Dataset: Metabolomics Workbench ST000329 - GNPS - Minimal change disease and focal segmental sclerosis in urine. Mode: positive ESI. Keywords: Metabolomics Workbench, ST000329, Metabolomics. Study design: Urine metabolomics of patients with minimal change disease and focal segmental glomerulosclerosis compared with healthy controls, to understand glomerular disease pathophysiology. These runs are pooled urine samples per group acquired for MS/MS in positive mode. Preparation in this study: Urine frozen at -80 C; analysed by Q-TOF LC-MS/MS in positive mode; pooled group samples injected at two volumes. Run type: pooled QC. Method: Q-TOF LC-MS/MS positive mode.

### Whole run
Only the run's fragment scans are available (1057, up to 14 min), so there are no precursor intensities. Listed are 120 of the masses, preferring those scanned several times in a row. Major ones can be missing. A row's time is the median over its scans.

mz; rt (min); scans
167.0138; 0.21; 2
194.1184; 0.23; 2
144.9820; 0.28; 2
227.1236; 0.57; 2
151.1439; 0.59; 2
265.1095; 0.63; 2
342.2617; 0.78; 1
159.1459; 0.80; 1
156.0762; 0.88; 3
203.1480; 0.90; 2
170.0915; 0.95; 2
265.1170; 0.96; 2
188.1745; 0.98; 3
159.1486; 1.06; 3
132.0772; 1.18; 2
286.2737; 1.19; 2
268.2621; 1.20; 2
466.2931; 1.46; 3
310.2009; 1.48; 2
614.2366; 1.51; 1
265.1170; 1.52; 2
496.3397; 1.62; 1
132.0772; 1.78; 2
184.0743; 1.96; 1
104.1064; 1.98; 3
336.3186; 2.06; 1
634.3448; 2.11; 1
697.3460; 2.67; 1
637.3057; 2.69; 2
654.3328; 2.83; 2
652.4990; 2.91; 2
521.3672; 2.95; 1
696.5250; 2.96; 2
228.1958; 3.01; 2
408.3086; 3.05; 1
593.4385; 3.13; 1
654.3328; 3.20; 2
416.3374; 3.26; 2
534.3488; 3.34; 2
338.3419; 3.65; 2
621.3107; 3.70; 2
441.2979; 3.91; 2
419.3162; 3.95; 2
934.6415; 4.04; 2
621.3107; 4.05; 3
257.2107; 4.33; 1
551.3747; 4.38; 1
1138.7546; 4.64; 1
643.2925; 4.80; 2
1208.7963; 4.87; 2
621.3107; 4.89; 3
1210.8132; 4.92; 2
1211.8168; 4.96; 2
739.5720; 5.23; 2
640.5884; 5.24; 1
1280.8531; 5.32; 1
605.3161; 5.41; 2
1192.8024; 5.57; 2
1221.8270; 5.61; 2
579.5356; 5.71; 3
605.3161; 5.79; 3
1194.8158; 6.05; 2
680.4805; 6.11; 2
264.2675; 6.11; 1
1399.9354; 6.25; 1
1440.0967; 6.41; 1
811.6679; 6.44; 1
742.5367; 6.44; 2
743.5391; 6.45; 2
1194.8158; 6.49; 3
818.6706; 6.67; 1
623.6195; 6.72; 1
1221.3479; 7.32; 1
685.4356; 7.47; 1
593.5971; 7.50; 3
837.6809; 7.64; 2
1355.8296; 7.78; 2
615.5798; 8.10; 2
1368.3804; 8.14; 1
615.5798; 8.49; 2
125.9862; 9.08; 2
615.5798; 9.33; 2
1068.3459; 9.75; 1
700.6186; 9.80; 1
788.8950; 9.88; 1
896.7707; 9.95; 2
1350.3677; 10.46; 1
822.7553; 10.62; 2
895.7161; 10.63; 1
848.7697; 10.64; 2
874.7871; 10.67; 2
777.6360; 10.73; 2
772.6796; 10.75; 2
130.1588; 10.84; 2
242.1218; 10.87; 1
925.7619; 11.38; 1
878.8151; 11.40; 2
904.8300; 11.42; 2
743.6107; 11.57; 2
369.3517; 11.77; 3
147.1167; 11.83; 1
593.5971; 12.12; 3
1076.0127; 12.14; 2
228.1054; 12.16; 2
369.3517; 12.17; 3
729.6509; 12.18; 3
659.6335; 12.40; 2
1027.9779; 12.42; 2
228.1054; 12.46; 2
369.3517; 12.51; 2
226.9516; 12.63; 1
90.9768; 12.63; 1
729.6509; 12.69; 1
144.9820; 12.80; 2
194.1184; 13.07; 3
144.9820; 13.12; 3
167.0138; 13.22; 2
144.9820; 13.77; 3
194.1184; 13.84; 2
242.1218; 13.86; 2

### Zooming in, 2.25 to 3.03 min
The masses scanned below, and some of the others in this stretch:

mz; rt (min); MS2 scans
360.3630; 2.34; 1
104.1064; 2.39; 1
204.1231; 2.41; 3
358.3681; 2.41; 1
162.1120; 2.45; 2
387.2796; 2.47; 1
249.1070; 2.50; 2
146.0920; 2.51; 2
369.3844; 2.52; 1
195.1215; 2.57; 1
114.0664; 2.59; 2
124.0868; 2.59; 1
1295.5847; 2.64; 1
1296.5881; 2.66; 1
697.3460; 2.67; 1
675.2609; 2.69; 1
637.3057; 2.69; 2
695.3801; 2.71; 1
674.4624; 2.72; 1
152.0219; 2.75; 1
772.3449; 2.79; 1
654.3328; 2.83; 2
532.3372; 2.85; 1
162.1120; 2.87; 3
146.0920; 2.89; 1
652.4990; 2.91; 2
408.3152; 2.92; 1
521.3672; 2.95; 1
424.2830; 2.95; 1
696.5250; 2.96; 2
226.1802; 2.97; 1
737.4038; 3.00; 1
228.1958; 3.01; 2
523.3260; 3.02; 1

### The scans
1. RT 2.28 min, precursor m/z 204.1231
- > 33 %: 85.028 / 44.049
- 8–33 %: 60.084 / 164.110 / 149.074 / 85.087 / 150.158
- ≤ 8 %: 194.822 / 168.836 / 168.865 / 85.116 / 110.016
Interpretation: Ion formula C9H18NO4+; adduct and structure open. (p = 0.99).
Assigned peaks:
- 85.028: C4H5O2+ (loss of C5H13NO2)
- 44.049: C2H6N+ (loss of C7H12O4)

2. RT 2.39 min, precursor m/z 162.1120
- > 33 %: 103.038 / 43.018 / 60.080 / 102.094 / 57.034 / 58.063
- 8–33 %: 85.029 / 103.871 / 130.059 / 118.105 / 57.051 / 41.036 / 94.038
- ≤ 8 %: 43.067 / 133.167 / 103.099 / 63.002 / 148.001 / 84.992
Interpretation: Ion formula C7H16NO3+; adduct and structure open. (p = 1.00).
Assigned peaks:
- 103.038: C4H7O3+ (loss of C3H9N)
- 85.029: C4H5O2+
- 60.080: C3H10N+ (loss of C4H6O3)
- 57.034: C3H5O+ (loss of C4H11NO2)
- 43.018: C2H3O+ (loss of C5H13NO2)

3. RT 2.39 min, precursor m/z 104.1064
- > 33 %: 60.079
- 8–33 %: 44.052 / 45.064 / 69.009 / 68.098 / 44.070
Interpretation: Ion formula C5H14NO+; adduct and structure open. A better scan would help confirm this. Some main peaks are unassigned, so the spectrum may be mixed.

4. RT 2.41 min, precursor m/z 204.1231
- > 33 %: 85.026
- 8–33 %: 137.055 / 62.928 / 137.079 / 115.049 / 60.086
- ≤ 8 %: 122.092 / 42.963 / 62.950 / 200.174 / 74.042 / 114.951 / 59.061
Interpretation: Ion formula probably C9H18NO4+. Some main peaks are unassigned, so the spectrum may be mixed.

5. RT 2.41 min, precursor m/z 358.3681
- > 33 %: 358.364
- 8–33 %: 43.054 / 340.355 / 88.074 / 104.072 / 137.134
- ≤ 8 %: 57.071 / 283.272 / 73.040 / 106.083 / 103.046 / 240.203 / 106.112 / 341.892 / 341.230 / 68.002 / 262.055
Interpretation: Ion formula C22H48NO2+; adduct and structure open. (p = 0.98).
Assigned peaks:
- 358.364: C22H48NO2+ precursor
- 340.355: C22H46NO+ (loss of H2O)
- 88.074: C4H10NO+
- 43.054: C3H7+
Possible structures for C22H44O2 [M+NH4]+ (probability):
- behenic-acid, CCCCCCCCCCCCCCCCCCCCCC(=O)O, p=29%
- none of these, p=71%

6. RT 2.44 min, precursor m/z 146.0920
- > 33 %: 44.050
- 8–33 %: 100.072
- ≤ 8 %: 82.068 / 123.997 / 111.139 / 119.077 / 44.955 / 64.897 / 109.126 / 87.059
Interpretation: Likely formula C5H11N3O2 ([M+H]+, ion C5H12N3O2+). (p = 0.88).
Assigned peaks:
- 44.050: C2H6N+ (loss of C3H6N2O2)
Possible structures for C5H11N3O2 [M+H]+ (probability):
- FIBRIN, CNC(=O)CNC(=O)CN, p=21%
- none of these, p=79%

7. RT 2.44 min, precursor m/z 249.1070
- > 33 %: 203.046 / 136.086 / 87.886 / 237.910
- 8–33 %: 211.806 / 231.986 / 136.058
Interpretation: Ion formula probably C8H14N6NaO2+. Another ion of the same compound would help confirm this. Some main peaks are unassigned, so the spectrum may be mixed.

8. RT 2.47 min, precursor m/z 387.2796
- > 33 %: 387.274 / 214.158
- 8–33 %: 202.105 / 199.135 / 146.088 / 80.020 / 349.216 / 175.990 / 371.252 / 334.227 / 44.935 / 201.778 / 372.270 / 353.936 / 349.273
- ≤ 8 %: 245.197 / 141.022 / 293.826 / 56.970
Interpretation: Ion formula probably C27H35N2+. (p = 0.79).
Assigned peaks:
- 387.274: C27H35N2+ precursor
- 214.158: C15H20N+ (loss of C12H15N)

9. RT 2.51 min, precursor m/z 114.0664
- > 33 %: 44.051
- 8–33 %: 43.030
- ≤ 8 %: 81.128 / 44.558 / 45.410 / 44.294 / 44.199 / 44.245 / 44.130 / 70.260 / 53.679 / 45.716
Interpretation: Ion formula probably C4H8N3O+. A better scan would help confirm this. Some main peaks are unassigned, so the spectrum may be mixed.

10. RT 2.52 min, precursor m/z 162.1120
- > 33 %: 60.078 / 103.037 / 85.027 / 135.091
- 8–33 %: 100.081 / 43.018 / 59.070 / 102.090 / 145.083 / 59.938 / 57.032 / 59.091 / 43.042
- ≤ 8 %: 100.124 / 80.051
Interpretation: Ion formula C7H16NO3+; adduct and structure open. A better scan would help confirm this.

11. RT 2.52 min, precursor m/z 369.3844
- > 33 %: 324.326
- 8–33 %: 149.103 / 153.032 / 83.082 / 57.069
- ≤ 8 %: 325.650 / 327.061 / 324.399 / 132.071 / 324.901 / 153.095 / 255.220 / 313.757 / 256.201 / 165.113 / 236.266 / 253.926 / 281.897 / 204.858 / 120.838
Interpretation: Ion formula probably C23H49N2O+. (p = 0.60).
Assigned peaks:
- 324.326: C21H42NO+ (loss of C2H7N)
- 57.069: C4H9+
Possible structures for C23H48N2O [M+H]+ (probability):
- Stearamidopropyl dimethylamine, CCCCCCCCCCCCCCCCCC(=O)NCCCN(C)C, p=36%
- N-[3-(dimethylamino)propyl]-16-methylheptadecanamide, CC(C)CCCCCCCCCCCCCCC(=O)NCCCN(C)C, p=6%
- none of these, p=58%

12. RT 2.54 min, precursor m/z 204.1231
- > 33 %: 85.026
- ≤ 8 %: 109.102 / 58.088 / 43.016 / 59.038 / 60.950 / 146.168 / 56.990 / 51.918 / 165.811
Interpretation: Ion formula probably C9H18NO4+. Some main peaks are unassigned, so the spectrum may be mixed.

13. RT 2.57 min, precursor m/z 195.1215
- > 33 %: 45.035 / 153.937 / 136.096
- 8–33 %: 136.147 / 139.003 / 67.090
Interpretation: By mass alone: 136.096 C5H14NO3+.

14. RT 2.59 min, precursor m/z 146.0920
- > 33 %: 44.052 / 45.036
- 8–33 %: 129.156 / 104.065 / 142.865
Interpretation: Ion formula probably C5H12N3O2+. Some main peaks are unassigned, so the spectrum may be mixed.

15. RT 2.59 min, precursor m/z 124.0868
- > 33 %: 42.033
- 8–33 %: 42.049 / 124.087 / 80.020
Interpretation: Likely formula C6H9N3 ([M+H]+, ion C6H10N3+). (p = 0.82).
Assigned peaks:
- 124.087: C6H10N3+ precursor
- 42.033: C2H4N+ (loss of C4H6N2)
Possible structures for C6H9N3 [M+H]+ (probability):
- benzene-1,3,5-triamine, Nc1cc(N)cc(N)c1, p=28%
- 3,3'-Iminobispropanenitrile, N#CCCNCCC#N, p=6%
- benzene-1,2,4-triamine, Nc1ccc(N)c(N)c1, p=5%
- none of these, p=61%

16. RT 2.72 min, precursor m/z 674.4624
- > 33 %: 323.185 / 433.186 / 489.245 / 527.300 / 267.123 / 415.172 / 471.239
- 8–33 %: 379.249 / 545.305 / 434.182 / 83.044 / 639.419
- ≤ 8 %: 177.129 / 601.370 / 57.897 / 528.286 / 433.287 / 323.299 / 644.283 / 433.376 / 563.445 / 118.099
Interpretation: Tentatively CC(C)(C)c1cc(CCC(=O)OCC(CO)(CO)COC(=O)CCc2cc(C(C)(C)C)c(O)c(C(C)(C)C)c2)cc(C(C)(C)C)c1O (C39H60O8, [M+NH4]+). (p = 0.69).
Assigned peaks:
- 639.419: C39H59O7+ (loss of H2O + NH3)
- 601.370: C35H53O8+ (loss of C4H11N)
- 563.445: C38H59O3+ (loss of CH5NO5)
- 545.305: C31H45O8+ (loss of C8H19N)
- 489.245: C27H37O8+ (loss of C12H27N)
- 434.182: C22H28NO8+
- 433.186: C23H29O8+
- 323.185: C18H27O5+
- 267.123: C14H19O5+
Possible structures for C39H60O8 [M+NH4]+ (probability):
- CC(C)(C)c1cc(CCC(=O)OCC(CO)(CO)COC(=O)CCc2cc(C(C)(C)C)c(O)c(C(C)(C)C)c2)cc(C(C)(C)C)c1O, p=69%
- none of these, p=31%

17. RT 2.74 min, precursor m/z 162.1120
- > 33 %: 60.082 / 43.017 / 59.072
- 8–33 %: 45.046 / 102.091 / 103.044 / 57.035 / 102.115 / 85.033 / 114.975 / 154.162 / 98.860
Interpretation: Ion formula C7H16NO3+; adduct and structure open. Some main peaks are unassigned, so the spectrum may be mixed.

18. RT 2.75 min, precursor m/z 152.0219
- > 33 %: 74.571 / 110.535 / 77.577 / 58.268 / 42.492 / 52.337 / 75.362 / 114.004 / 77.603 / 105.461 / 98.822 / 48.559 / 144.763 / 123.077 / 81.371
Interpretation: Ion formula probably C4H7KN3O+. Another ion of the same compound would help confirm this. Some main peaks are unassigned, so the spectrum may be mixed.

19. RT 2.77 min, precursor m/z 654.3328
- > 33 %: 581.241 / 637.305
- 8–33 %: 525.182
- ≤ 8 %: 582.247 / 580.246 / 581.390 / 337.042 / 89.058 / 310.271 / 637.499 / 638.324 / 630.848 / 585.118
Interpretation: Ion formula probably C33H54NO8P2+. (p = 0.58).
Assigned peaks:
- 637.305: C33H51O8P2+ (loss of NH3)
- 581.241: C29H43O8P2+ (loss of C4H11N)
- 525.182: C25H35O8P2+ (loss of C8H19N)
Possible structures for C33H50O8P2 [M+NH4]+ (probability):
- CC(C)(C)c1ccc(OP2(=O)OCC3(CO2)COP(=O)(Oc2ccc(C(C)(C)C)cc2C(C)(C)C)OC3)c(C(C)(C)C)c1, p=33%
- none of these, p=67%

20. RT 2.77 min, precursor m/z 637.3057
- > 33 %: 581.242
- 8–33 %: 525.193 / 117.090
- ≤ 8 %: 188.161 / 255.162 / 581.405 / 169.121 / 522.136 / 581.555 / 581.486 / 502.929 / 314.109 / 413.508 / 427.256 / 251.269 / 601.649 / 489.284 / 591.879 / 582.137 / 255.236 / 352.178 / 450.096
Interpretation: Ion formula probably C33H51O8P2+. Another ion of the same compound would help confirm this. (p = 0.57).
Assigned peaks:
- 581.242: C29H43O8P2+ (loss of C4H8)
- 117.090: C6H13O2+

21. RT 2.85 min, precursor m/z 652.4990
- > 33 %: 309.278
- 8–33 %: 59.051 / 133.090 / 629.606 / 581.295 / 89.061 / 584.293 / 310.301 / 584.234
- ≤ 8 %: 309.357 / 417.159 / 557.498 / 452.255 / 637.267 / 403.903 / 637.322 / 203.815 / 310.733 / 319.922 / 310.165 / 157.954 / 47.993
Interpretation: Ion formula probably C34H70NO10+.

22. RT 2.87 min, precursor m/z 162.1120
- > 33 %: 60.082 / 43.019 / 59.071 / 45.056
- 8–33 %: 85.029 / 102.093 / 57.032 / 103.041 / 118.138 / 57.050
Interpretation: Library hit: Carnitine; C7H15NO3; [M+H]+; C[N+](C)(C)CC(O)CC(=O)[O-].
Assigned peaks:
- 85.029: C4H5O2+ acylcarnitine marker
- 60.082: C3H10N+ protonated trimethylamine
- 43.019: C2H3O+ (loss of C5H13NO2)

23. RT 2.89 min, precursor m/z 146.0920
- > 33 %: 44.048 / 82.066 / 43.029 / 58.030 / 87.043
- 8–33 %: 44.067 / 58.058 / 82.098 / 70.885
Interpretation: By mass alone: 87.043 C4H7O2+, 58.030 C2H4NO+.

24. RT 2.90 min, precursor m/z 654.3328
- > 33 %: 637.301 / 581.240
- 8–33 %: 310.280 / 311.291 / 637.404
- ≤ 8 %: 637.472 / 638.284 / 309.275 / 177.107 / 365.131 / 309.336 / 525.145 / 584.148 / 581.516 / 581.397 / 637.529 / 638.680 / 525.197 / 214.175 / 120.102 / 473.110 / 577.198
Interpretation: Likely formula C33H50O8P2 ([M+NH4]+, ion C33H54NO8P2+). A better scan would help confirm this. (p = 0.75).
Assigned peaks:
- 637.301: C33H51O8P2+ (loss of NH3)
- 581.240: C29H43O8P2+ (loss of C4H11N)
- 309.275: C20H37O2+
Possible structures for C33H50O8P2 [M+NH4]+ (probability):
- CC(C)(C)c1ccc(OP2(=O)OCC3(CO2)COP(=O)(Oc2ccc(C(C)(C)C)cc2C(C)(C)C)OC3)c(C(C)(C)C)c1, p=28%
- none of these, p=72%

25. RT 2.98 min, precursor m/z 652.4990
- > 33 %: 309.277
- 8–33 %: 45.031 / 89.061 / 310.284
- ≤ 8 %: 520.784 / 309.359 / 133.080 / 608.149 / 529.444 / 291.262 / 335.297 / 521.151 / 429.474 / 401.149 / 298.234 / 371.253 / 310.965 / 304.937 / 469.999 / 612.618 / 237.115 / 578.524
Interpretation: Ion formula probably C34H70NO10+. (p = 0.58).
Assigned peaks:
- 309.277: C20H37O2+
Possible structures for C34H66O10 [M+NH4]+ (probability):
- CCCCCCCCC=CCCCCCCCC(=O)OCCOCCOCCOCCOCCOCCOCCOCCO, p=10%
- none of these, p=90%

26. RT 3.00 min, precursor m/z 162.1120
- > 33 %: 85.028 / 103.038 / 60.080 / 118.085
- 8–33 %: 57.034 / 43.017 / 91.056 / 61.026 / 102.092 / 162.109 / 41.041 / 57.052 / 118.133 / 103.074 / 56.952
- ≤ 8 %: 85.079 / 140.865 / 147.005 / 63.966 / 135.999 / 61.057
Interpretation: Ion formula C7H16NO3+; adduct and structure open. (p = 1.00).
Assigned peaks:
- 118.085: C5H12NO2+ (loss of C2H4O)
- 103.074: C5H11O2+ (loss of C2H5NO)
- 103.038: C4H7O3+ (loss of C3H9N)
- 102.092: C5H12NO+ (loss of C2H4O2)
- 85.028: C4H5O2+
- 60.080: C3H10N+ (loss of C4H6O3)
- 57.034: C3H5O+ (loss of C4H11NO2)
- 43.017: C2H3O+ (loss of C5H13NO2)

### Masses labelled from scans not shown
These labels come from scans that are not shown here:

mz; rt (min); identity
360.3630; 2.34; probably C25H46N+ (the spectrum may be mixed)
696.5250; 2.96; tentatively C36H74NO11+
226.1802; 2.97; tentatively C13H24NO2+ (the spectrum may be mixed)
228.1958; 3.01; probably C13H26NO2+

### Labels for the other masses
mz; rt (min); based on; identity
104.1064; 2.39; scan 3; probably C5H14NO+ (the spectrum may be mixed)
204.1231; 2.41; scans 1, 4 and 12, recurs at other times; C9H18NO4+ (perhaps background, or a peak's tail)
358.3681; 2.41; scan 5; C22H48NO2+
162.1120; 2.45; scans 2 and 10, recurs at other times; C7H16NO3+ (perhaps background, or a peak's tail)
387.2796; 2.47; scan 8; tentatively C27H35N2+
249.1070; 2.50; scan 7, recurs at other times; tentatively C8H14N6NaO2+ (the spectrum may be mixed) (perhaps background, or a peak's tail)
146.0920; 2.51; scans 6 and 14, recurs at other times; probably C5H11N3O2 [M+H]+ (perhaps background, or a peak's tail)
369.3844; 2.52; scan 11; tentatively C23H49N2O+
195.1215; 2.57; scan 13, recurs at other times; unknown (perhaps background, or a peak's tail)
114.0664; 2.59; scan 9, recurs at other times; tentatively C4H8N3O+ (the spectrum may be mixed) (perhaps background, or a peak's tail)
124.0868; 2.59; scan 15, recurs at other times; probably C6H9N3 [M+H]+ (perhaps background, or a peak's tail)
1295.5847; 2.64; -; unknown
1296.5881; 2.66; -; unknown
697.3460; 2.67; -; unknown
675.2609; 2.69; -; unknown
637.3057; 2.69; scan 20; tentatively C33H51O8P2+
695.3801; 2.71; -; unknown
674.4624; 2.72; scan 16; tentatively CC(C)(C)c1cc(CCC(=O)OCC(CO)(CO)COC(=O)CCc2cc(C(C)(C)C)c(O)c(C(C)(C)C)c2)cc(C(C)(C)C)c1O, C39H60O8 [M+NH4]+, usually a lab contaminant
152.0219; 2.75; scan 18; tentatively C4H7KN3O+ (the spectrum may be mixed)
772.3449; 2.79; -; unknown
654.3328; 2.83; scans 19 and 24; probably C33H50O8P2 [M+NH4]+
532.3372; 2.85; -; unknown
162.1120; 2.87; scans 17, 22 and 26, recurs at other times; putatively Carnitine, C7H15NO3 [M+H]+ (perhaps background, or a peak's tail)
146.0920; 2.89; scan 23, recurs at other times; unknown (perhaps background, or a peak's tail)
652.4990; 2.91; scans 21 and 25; tentatively C34H70NO10+
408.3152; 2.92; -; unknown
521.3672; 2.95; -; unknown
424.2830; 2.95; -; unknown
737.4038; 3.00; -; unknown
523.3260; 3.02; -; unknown